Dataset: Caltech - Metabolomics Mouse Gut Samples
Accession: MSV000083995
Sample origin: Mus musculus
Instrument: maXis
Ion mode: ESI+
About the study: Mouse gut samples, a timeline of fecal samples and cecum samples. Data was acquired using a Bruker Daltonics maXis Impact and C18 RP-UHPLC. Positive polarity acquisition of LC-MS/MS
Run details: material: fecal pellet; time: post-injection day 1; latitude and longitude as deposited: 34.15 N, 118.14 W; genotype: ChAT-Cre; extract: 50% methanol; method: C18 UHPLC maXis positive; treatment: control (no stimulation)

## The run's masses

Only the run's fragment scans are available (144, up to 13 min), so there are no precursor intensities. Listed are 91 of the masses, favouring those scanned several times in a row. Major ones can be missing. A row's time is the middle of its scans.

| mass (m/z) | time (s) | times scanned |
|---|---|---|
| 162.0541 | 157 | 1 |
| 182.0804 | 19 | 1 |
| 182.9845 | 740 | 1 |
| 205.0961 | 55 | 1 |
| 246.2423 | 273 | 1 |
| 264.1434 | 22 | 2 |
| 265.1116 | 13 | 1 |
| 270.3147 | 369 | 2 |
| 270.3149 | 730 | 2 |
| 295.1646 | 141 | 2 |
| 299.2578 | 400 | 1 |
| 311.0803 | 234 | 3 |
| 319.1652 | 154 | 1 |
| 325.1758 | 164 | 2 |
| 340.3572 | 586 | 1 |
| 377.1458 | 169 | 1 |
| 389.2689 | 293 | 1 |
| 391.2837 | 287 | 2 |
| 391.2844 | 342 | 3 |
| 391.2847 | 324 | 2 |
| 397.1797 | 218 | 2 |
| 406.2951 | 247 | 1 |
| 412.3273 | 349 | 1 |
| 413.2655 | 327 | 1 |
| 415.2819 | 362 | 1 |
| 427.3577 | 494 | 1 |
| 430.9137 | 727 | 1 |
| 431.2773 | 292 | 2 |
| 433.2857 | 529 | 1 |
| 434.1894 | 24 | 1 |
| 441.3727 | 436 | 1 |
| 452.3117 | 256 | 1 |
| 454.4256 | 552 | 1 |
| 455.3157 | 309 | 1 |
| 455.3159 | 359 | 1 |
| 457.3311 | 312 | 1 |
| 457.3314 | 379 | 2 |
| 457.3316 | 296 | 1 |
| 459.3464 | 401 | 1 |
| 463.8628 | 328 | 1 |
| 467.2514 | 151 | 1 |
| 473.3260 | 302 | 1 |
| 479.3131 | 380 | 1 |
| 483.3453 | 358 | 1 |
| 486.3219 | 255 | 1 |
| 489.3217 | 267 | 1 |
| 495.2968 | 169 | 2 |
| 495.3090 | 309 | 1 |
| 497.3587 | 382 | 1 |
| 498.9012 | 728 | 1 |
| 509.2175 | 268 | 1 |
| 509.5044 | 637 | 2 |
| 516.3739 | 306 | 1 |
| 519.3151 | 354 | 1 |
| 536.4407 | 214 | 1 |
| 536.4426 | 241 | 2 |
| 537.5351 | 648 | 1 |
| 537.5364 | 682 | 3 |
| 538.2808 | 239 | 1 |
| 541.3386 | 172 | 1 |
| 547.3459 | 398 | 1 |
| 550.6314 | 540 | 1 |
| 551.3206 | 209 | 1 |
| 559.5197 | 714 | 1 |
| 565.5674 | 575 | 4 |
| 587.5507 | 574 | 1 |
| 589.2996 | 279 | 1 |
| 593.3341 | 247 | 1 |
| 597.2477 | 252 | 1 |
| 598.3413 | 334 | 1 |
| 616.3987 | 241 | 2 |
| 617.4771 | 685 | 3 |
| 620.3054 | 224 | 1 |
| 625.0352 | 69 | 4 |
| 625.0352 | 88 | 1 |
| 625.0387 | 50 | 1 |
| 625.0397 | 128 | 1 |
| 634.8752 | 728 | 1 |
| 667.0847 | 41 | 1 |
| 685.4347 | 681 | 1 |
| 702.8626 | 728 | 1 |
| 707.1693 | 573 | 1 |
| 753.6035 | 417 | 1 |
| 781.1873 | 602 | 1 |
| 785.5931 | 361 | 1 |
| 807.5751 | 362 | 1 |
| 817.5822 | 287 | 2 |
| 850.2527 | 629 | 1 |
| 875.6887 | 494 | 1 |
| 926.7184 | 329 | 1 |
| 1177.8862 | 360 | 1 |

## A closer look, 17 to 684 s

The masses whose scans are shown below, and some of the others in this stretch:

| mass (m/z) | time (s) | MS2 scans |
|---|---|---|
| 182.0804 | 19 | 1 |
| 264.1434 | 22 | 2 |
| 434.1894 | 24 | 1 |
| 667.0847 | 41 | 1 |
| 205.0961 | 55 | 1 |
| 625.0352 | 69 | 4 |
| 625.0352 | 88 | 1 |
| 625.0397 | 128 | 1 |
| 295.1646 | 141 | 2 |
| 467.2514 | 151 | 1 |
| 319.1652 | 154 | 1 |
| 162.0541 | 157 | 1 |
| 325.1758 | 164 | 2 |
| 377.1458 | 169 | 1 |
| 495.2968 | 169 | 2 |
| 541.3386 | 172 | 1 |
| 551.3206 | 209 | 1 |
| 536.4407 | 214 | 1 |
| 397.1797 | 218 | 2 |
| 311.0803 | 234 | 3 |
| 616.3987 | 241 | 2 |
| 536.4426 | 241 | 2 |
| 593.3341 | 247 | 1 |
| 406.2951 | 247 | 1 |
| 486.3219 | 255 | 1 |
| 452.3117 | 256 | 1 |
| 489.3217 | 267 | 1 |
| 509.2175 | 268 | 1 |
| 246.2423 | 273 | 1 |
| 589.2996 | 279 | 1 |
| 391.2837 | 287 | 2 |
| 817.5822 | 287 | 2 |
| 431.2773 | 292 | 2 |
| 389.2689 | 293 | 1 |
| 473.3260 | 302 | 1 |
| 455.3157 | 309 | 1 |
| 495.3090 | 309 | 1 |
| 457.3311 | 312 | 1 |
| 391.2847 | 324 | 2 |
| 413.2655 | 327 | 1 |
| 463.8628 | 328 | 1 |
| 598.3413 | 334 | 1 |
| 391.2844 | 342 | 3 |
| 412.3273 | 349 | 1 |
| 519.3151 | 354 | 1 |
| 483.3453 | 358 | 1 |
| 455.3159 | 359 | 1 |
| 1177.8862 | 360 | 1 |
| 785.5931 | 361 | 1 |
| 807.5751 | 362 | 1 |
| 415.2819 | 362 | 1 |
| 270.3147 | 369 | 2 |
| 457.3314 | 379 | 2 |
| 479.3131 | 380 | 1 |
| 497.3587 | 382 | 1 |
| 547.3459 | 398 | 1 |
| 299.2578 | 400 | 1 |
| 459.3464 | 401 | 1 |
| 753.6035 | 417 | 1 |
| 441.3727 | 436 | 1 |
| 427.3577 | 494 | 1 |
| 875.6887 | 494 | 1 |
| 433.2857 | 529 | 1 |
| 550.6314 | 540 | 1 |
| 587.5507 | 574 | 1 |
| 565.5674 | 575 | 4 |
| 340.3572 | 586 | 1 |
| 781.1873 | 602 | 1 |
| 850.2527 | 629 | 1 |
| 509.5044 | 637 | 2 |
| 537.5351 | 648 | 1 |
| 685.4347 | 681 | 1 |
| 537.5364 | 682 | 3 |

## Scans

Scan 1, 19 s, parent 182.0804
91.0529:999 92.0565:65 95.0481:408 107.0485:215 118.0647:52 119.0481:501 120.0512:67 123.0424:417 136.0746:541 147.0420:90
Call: Putatively Tyrosine (C9H11NO3, [M+H]+): NC(Cc1ccc(O)cc1)C(=O)O

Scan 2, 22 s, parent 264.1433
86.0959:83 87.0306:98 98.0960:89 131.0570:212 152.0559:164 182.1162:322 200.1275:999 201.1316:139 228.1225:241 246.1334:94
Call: Likely formula C11H21NO6 ([M+H]+, ion C11H22NO6+). Estimated probability 0.98.
Candidates for C11H21NO6 [M+H]+, with the chance of each:
  CC(C)CC(NCC(=O)C(O)C(O)CO)C(=O)O (19%)
  CC(C)CC(NCC1(O)OCC(O)C1O)C(=O)O (in silico) (16%)
  something else (65%)

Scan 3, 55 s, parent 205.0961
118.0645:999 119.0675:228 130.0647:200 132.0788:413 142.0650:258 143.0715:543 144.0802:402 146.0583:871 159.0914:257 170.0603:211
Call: [M+H]+ of Tryptophan (C11H12N2O2); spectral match. NC(Cc1c[nH]c2ccccc12)C(=O)O

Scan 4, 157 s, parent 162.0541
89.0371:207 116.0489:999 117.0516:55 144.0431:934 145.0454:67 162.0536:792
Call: Likely formula C9H7NO2 ([M+H]+, ion C9H8NO2+). Estimated probability 0.99.
Candidates for C9H7NO2 [M+H]+, with the chance of each:
  2,4-Quinolinediol, Oc1cc(O)c2ccccc2n1 (22%)
  2,8-Quinolinediol, O=c1ccc2cccc(O)c2[nH]1 (6%)
  quinoline-2,6-diol, Oc1ccc2nc(O)ccc2c1 (4%)
  7-hydroxy-1H-quinolin-2-one, O=c1ccc2ccc(O)cc2[nH]1 (4%)
  something else (64%)

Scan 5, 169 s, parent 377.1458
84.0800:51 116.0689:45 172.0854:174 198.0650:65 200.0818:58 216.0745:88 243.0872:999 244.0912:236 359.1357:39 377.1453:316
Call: [M+H]+ of C17H20N4O6. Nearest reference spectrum Riboflavin, Cc1cc2nc3c(=O)[nH]c(=O)nc-3n(CC(O)C(O)C(O)CO)c2cc1C; the fit is partial, so an isomer is as likely.

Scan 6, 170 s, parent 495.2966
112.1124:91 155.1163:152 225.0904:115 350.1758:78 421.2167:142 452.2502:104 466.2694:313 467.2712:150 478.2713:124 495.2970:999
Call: Likely formula C28H38N4O4 ([M+H]+, ion C28H39N4O4+). Estimated probability 0.96.
Candidates for C28H38N4O4 [M+H]+, with the chance of each:
  O=C1CC2NCCCNCCCCN(CCCN1)C(=O)CCc1ccc(O)c(c1)Oc1ccc2cc1 (in silico) (8%)
  O=C1CC2NCCCNCCCCN(CCCN1)C(=O)C(Cc1ccc(O)cc1)c1cc2ccc1O (in silico) (3%)
  something else (89%)

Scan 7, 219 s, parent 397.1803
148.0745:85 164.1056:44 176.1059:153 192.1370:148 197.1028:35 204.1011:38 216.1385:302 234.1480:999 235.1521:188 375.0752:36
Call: Best ion formula, uncertain: C19H29N2O5S+. Estimated probability 0.81.

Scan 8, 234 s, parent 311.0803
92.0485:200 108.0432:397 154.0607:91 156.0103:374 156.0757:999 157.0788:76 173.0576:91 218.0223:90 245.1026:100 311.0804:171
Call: Sulfadimethoxine, C12H14N4O4S, [M+H]+, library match (level 2). SMILES COc1cc(NS(=O)(=O)c2ccc(N)cc2)nc(OC)n1 Ambiguous: Sulfadoxine (COc1ncnc(NS(=O)(=O)c2ccc(N)cc2)c1OC) fits too.

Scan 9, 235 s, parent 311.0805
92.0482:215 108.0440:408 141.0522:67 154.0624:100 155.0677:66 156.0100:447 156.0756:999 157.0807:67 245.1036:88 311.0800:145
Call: Likely Sulfadimethoxine, COc1cc(NS(=O)(=O)c2ccc(N)cc2)nc(OC)n1 (C12H14N4O4S, [M+H]+). Estimated probability 0.79.
Candidates for C12H14N4O4S [M+H]+, with the chance of each:
  Sulfadimethoxine, COc1cc(NS(=O)(=O)c2ccc(N)cc2)nc(OC)n1 (79%)
  sulphamoprine, COc1cc(OC)nc(NS(=O)(=O)c2ccc(N)cc2)n1 (9%)
  Sulfadoxine, COc1ncnc(NS(=O)(=O)c2ccc(N)cc2)c1OC (5%)
  something else (7%)

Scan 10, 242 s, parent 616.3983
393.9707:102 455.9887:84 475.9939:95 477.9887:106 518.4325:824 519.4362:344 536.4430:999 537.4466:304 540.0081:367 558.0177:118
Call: Likely formula C31H57N3O7S ([M+H]+, ion C31H58N3O7S+).

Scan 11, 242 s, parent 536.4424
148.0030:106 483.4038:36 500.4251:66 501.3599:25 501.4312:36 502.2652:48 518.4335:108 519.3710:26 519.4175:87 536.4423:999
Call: Best ion formula, uncertain: C31H58N3O4+. This scan alone may not settle the call.

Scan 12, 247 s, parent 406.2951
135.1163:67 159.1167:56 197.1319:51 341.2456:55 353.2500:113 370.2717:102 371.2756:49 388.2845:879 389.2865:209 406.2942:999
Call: Likely formula C24H39NO4 ([M+H]+, ion C24H40NO4+). Estimated probability 0.77.
Candidates for C24H39NO4 [M+H]+, with the chance of each:
  CC(CCC(=O)O)C1CCC2C3C(=NO)CC4CC(O)CCC4(C)C3CCC12C (13%)
  CC(CCC(=O)O)C1CCC2C3NC(=O)CC4CC(O)CCC4(C)C3CCC12C (10%)
  CC(CCC(=O)O)C1CCC2C3CCC4CC(O)CCC4(C)C3CC(=O)NC12C (6%)
  CC(CCC(=O)O)C1CCC2C3C(N)C(=O)C4CC(O)CCC4(C)C3CCC12C (in silico) (6%)
  CC(CCC(=O)O)C1CCC2C1(C)CCC1C3(C)CCC(O)CC3CC(=O)C12N (4%)
  something else (61%)

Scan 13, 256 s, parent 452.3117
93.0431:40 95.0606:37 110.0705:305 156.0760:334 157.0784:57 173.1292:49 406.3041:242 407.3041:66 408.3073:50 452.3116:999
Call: Likely formula C24H41N3O5 ([M+H]+, ion C24H42N3O5+). Estimated probability 0.92.
Candidates for C24H41N3O5 [M+H]+, with the chance of each:
  O=C(O)CCCCCCCCCCCCCCCCC(=O)NC(Cc1cnc[nH]1)C(=O)O (in silico) (12%)
  O=C(CCCCCCCC1OC1CCCCCCCCO)NC(Cc1cnc[nH]1)C(=O)O (in silico) (4%)
  something else (84%)

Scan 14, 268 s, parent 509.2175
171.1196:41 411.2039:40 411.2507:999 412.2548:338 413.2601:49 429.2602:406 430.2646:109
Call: Likely formula C24H38O8S ([M+Na]+, ion C24H38NaO8S+). Estimated probability 0.99. Class: Steroids and steroid derivatives.
Candidates for C24H38O8S [M+Na]+, with the chance of each:
  CC(CCC(=O)O)C1CCC2C3C(O)CC4CC(OS(=O)(=O)O)CCC4(C)C3CC(=O)C12C (in silico) (13%)
  CC(CCC(=O)O)C1CCC2C3C(OS(=O)(=O)O)CC4CC(=O)CCC4(C)C3CC(O)C12C (13%)
  CC(CCC(=O)O)C1CCC2C3C(=O)CC4CC(O)CCC4(C)C3CC(OS(=O)(=O)O)C12C (in silico) (3%)
  something else (71%)

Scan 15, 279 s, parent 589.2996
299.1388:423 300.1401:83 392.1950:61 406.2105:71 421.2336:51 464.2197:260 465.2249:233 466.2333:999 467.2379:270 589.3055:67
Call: Likely formula C33H40N4O6 ([M+H]+, ion C33H41N4O6+). Estimated probability 0.99.
Candidates for C33H40N4O6 [M+H]+, with the chance of each:
  CC=C1C(=CC2=NC(=Cc3[nH]c(CC4NC(=O)C(CC)=C4C)c(C)c3CCC(=O)O)C(CCC(=O)O)=C2C)NC(=O)C1C (in silico) (12%)
  something else (88%)

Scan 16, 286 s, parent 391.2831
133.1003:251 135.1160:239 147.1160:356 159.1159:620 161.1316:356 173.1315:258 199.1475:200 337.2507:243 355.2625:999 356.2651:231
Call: Likely formula C24H38O4 ([M+H]+, ion C24H39O4+). Estimated probability 0.81.
Candidates, with the chance of each:
  CC(CCC(=O)O)C1CCC2C3CC(=O)C4CC(O)CCC4(C)C3CCC12C as [M+H]+ (16%)
  3beta,7beta-Dihydroxychol-5-en-24-oic Acid, CC(CCC(=O)O)C1CCC2C3C(O)C=C4CC(O)CCC4(C)C3CCC12C as [M+H]+ (6%)
  Muricholic acid, CC(CCC(=O)O)C1CCC2C3C(O)C(O)C4CC(O)CCC4(C)C3CCC12C as [M+H-H2O]+ (4%)
  12alpha-hydroxy-3-oxo-5beta-cholan-24-oate, CC(CCC(=O)O)C1CCC2C3CCC4CC(=O)CCC4(C)C3CC(O)C12C as [M+H]+ (4%)
  something else (70%)

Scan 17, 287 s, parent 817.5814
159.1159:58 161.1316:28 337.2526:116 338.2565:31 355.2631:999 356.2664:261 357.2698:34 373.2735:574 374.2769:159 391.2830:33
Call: The ion is C48H81O10+. Estimated probability 1.00.

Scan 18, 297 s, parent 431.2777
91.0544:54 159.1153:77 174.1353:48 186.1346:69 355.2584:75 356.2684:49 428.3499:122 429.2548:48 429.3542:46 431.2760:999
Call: The ion is C24H40NaO5+. This scan alone may not settle the call.

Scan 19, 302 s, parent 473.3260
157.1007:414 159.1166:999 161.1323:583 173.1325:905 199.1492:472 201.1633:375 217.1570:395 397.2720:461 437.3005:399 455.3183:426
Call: The ion is C29H45O5+. Estimated probability 1.00.

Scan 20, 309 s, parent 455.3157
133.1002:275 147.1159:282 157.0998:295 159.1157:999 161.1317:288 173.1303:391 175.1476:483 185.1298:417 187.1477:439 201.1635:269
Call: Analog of Machaerogenin (CC1(CO)CC2C3=CCC4C5(C)CCC(O)C(C)(C)C5CCC4(C)C3(C)CCC23CC1OC3=O); mass difference -16.0313, -CH4. Likely C29H42O4, observed as [M+H]+. The link is tentative.

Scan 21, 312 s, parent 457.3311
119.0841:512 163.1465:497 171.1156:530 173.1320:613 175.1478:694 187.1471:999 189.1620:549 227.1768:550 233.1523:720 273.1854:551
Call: Likely formula C29H44O4 ([M+H]+, ion C29H45O4+). Estimated probability 0.86.
Candidates for C29H44O4 [M+H]+, with the chance of each:
  30-Norhederagenin, C=C1CCC2(C(=O)O)CCC3(C)C(=CCC4C5(C)CCC(O)C(C)(CO)C5CCC43C)C2C1 (17%)
  something else (83%)

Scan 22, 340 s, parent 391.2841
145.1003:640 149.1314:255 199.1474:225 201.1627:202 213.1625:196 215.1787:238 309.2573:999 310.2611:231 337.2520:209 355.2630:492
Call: [M+H]+, C24H38O4, CC(CCC(=O)O)C1CCC2C3CCC4CC(O)CCC4(C)C3CC(=O)C12C, 12-Ketolithocholic acid [level 2]

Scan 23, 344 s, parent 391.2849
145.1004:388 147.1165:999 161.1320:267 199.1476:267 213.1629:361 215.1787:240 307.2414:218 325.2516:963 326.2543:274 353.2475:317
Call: Tentatively 12-Ketolithocholic acid, CC(CCC(=O)O)C1CCC2C3CCC4CC(O)CCC4(C)C3CC(=O)C12C (C24H38O4, [M+H]+). Estimated probability 0.51. Class: Steroids and steroid derivatives.
Candidates for C24H38O4 [M+H]+, with the chance of each:
  12-Ketolithocholic acid, CC(CCC(=O)O)C1CCC2C3CCC4CC(O)CCC4(C)C3CC(=O)C12C (51%)
  7beta-Hydroxy-12-oxo-5beta-cholan-24-oic Acid, CC(CCC(=O)O)C1CCC2C3C(O)CC4CCCCC4(C)C3CC(=O)C12C (4%)
  something else (45%)

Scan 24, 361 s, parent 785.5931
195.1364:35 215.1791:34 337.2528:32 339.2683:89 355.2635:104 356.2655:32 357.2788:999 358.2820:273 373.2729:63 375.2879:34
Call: The ion is C48H81O8+. Estimated probability 1.00. Class: Steroids and steroid derivatives.

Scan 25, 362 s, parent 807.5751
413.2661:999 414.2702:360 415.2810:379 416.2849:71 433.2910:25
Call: The ion is C48H80NaO8+. Estimated probability 0.96. Class: Steroids and steroid derivatives.
Candidates for C24H40O4 [2M+Na]+, with the chance of each:
  ChenoDeoxyCholic acid, CC(CCC(=O)O)C1CCC2C3C(O)CC4CC(O)CCC4(C)C3CCC12C (12%)
  Hyodeoxycholic acid, CC(CCC(=O)O)C1CCC2C3CC(O)C4CC(O)CCC4(C)C3CCC12C (9%)
  CC(CCC(=O)O)C1CCC2C3CCC4CC(O)CCC4(C)C3C(O)CC12C (7%)
  Isodeoxycholic acid, CC(CCC(=O)O)C1CCC2C3C(O)CC4CCCCC4(C)C3CC(O)C12C (3%)
  something else (69%)

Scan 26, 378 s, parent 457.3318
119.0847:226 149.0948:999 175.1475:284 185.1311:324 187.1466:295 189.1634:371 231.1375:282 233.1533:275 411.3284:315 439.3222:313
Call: Likely formula C29H44O4 ([M+H]+, ion C29H45O4+). Estimated probability 0.84.
Candidates for C29H44O4 [M+H]+, with the chance of each:
  30-Norhederagenin, C=C1CCC2(C(=O)O)CCC3(C)C(=CCC4C5(C)CCC(O)C(C)(CO)C5CCC43C)C2C1 (11%)
  CC(C)=CCCC1=C2C(CC3(C)C2CC(O)C2C4(C)CCC(O)C(C)C4CCC23C)OC1=O (4%)
  something else (85%)

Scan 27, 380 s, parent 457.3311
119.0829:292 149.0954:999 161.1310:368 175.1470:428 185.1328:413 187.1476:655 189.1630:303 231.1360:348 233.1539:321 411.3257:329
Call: Likely formula C29H44O4 ([M+H]+, ion C29H45O4+). Estimated probability 0.85.
Candidates for C29H44O4 [M+H]+, with the chance of each:
  30-Norhederagenin, C=C1CCC2(C(=O)O)CCC3(C)C(=CCC4C5(C)CCC(O)C(C)(CO)C5CCC43C)C2C1 (11%)
  CC(C)=CCCC1=C2C(CC3(C)C2CC(O)C2C4(C)CCC(O)C(C)C4CCC23C)OC1=O (4%)
  something else (85%)

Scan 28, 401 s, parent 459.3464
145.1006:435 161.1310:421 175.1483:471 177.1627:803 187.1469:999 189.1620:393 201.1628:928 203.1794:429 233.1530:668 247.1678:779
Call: Likely formula C29H46O4 ([M+H]+, ion C29H47O4+). Estimated probability 0.99. Class: Prenol lipids.

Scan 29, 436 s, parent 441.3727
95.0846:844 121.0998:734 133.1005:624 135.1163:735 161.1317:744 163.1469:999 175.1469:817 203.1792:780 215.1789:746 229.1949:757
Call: [M+H]+ of Soyaspongenol C (C30H48O2); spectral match. CC1(C)C=CC2(C)CCC3(C)C(=CCC4C5(C)CCC(O)C(C)(CO)C5CCC43C)C2C1 Isomers are not excluded.

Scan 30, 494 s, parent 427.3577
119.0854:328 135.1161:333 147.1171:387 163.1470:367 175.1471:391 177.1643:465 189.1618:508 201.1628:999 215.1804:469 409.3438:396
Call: The ion is C29H47O2+. Estimated probability 1.00.

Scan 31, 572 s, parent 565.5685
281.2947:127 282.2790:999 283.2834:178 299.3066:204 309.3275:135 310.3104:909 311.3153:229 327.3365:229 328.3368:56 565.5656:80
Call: Likely N-[2-(hexadecanoylamino)ethyl]octadecanamide, CCCCCCCCCCCCCCCCCC(=O)NCCNC(=O)CCCCCCCCCCCCCCC or a close isomer (C36H72N2O2, [M+H]+). Estimated probability 0.73. Class: Fatty Acyls.

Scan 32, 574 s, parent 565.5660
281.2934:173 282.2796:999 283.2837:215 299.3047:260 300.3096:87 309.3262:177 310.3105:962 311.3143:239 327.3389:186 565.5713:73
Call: Best ion formula, uncertain: C36H73N2O2+. The call may need more than this one scan.

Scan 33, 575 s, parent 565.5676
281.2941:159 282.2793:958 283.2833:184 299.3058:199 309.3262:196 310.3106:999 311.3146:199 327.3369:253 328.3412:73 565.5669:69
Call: Best ion formula, uncertain: C36H73N2O2+. The call may need more than this one scan. Estimated probability 0.81.
Candidates for C36H72N2O2 [M+H]+, with the chance of each:
  N-[2-(hexadecanoylamino)ethyl]octadecanamide, CCCCCCCCCCCCCCCCCC(=O)NCCNC(=O)CCCCCCCCCCCCCCC (11%)
  CCCCCCCCCCCCCCCC(=O)NCCN(CC)C(=O)CCCCCCCCCCCCCCC (in silico) (5%)
  something else (84%)

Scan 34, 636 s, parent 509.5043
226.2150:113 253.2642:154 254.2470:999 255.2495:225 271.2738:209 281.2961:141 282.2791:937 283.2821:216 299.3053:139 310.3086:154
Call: [M+H]+ of C32H64N2O2; a weak lead is N-[2-(tetradecanoylamino)ethyl]hexadecanamide, CCCCCCCCCCCCCCCC(=O)NCCNC(=O)CCCCCCCCCCCCC or something close to it. Estimated probability 0.50.

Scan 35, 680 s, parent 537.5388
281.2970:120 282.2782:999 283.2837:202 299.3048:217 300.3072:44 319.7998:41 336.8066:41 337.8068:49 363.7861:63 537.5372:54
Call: [M+H]+ of C34H68N2O2; a weak lead is N-[2-(hexadecanoylamino)ethyl]hexadecanamide, CCCCCCCCCCCCCCCC(=O)NCCNC(=O)CCCCCCCCCCCCCCC or something close to it. Estimated probability 0.65. Class: Fatty Acyls.

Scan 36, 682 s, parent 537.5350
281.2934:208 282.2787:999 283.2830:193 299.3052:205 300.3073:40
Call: [M+H]+ of C34H68N2O2; a weak lead is N-[2-(hexadecanoylamino)ethyl]hexadecanamide, CCCCCCCCCCCCCCCC(=O)NCCNC(=O)CCCCCCCCCCCCCCC or something close to it. Estimated probability 0.68.

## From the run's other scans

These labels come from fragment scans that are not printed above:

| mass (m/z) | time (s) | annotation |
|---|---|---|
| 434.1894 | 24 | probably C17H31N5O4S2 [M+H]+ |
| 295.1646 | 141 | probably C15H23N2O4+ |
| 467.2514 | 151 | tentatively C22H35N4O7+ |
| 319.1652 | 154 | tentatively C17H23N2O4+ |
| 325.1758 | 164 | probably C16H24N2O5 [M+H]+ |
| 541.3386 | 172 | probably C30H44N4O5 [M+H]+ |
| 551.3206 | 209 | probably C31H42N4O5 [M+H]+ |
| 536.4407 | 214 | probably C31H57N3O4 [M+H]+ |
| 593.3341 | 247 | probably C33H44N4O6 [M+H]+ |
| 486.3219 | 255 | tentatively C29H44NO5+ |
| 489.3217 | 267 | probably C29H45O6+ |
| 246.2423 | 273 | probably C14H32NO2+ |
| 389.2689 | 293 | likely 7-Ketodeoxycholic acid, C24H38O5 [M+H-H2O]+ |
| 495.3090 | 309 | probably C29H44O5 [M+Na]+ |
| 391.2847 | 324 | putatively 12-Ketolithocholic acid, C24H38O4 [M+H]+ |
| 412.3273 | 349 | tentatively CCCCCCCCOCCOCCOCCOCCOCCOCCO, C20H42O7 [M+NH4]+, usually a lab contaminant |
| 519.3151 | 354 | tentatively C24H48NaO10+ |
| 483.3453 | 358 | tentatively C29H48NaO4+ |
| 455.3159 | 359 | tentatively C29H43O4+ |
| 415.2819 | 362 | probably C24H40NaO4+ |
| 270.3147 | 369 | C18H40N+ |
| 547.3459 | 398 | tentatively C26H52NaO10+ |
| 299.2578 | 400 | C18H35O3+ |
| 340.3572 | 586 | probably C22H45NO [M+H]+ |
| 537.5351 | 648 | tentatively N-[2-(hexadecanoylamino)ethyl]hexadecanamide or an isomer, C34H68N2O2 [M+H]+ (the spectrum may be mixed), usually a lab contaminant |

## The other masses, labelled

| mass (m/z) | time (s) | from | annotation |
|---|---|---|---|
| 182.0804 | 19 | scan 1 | putatively Tyrosine, C9H11NO3 [M+H]+ |
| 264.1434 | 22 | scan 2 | probably C11H21NO6 [M+H]+ |
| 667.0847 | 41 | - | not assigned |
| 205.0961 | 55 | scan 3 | putatively Tryptophan, C11H12N2O2 [M+H]+ |
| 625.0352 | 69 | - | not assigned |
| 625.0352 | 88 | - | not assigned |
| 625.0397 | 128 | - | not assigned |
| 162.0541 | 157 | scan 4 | probably C9H7NO2 [M+H]+ |
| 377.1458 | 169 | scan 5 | tentatively Riboflavin or an isomer, C17H20N4O6 [M+H]+ |
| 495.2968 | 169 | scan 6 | probably C28H38N4O4 [M+H]+ |
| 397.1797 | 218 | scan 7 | tentatively C19H29N2O5S+ |
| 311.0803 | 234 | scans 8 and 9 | putatively Sulfadimethoxine or an isomer, C12H14N4O4S [M+H]+, often an added standard |
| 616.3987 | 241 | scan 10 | probably C31H57N3O7S [M+H]+ |
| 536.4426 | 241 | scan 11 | tentatively C31H58N3O4+ |
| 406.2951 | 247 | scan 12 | probably C24H39NO4 [M+H]+ |
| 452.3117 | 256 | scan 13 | probably C24H41N3O5 [M+H]+ |
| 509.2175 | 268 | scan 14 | probably C24H38O8S [M+Na]+ |
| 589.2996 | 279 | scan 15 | probably C33H40N4O6 [M+H]+ |
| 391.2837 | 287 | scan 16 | probably C24H38O4 [M+H]+ |
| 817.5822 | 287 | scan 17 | C48H81O10+ |
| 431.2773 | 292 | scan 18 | probably C24H40NaO5+ |
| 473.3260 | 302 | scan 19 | C29H45O5+ |
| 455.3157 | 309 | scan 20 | probably C29H42O4 [M+H]+ |
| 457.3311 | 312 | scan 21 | probably C29H44O4 [M+H]+ |
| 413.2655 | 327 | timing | probably [M+Na]+ of the molecule that gives 391.2847 (putatively 12-Ketolithocholic acid) |
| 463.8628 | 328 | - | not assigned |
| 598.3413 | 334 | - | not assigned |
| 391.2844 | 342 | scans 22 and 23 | putatively 12-Ketolithocholic acid, C24H38O4 [M+H]+ |
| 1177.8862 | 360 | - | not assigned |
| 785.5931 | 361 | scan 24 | C48H81O8+ |
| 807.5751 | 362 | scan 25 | C48H80NaO8+ |
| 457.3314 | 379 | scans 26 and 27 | probably C29H44O4 [M+H]+ |
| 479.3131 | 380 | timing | probably [M+Na]+ of the molecule that gives 457.3314 (C29H44O4) |
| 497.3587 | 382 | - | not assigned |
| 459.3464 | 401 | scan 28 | probably C29H46O4 [M+H]+ |
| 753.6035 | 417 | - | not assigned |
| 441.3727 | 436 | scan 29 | putatively Soyaspongenol C, C30H48O2 [M+H]+ |
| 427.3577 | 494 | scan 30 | C29H47O2+ |
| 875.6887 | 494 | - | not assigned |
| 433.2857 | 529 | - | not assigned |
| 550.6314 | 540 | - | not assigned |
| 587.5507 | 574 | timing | probably [M+Na]+ of the molecule that gives 565.5674 (likely N-[2-(hexadecanoylamino)ethyl]octadecanamide or an isomer), usually a lab contaminant |
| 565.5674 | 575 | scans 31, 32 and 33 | likely N-[2-(hexadecanoylamino)ethyl]octadecanamide or an isomer, C36H72N2O2 [M+H]+, usually a lab contaminant |
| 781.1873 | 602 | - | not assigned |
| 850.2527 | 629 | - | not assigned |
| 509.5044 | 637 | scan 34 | tentatively N-[2-(tetradecanoylamino)ethyl]hexadecanamide or an isomer, C32H64N2O2 [M+H]+, usually a lab contaminant |
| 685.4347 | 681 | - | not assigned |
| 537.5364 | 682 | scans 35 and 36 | tentatively N-[2-(hexadecanoylamino)ethyl]hexadecanamide or an isomer, C34H68N2O2 [M+H]+, usually a lab contaminant |

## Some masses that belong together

- At 324 s, 2 masses probably come from one molecule, putatively 12-Ketolithocholic acid (C24H38O4): 391.2847 [M+H]+ and 413.2655 [M+Na]+.
- At 379 s, 2 masses probably come from one molecule, C29H44O4: 457.3314 [M+H]+ and 479.3131 [M+Na]+.
- At 575 s, 2 masses probably come from one molecule, likely N-[2-(hexadecanoylamino)ethyl]octadecanamide or an isomer (C36H72N2O2), usually a lab contaminant: 565.5674 [M+H]+ and 587.5507 [M+Na]+.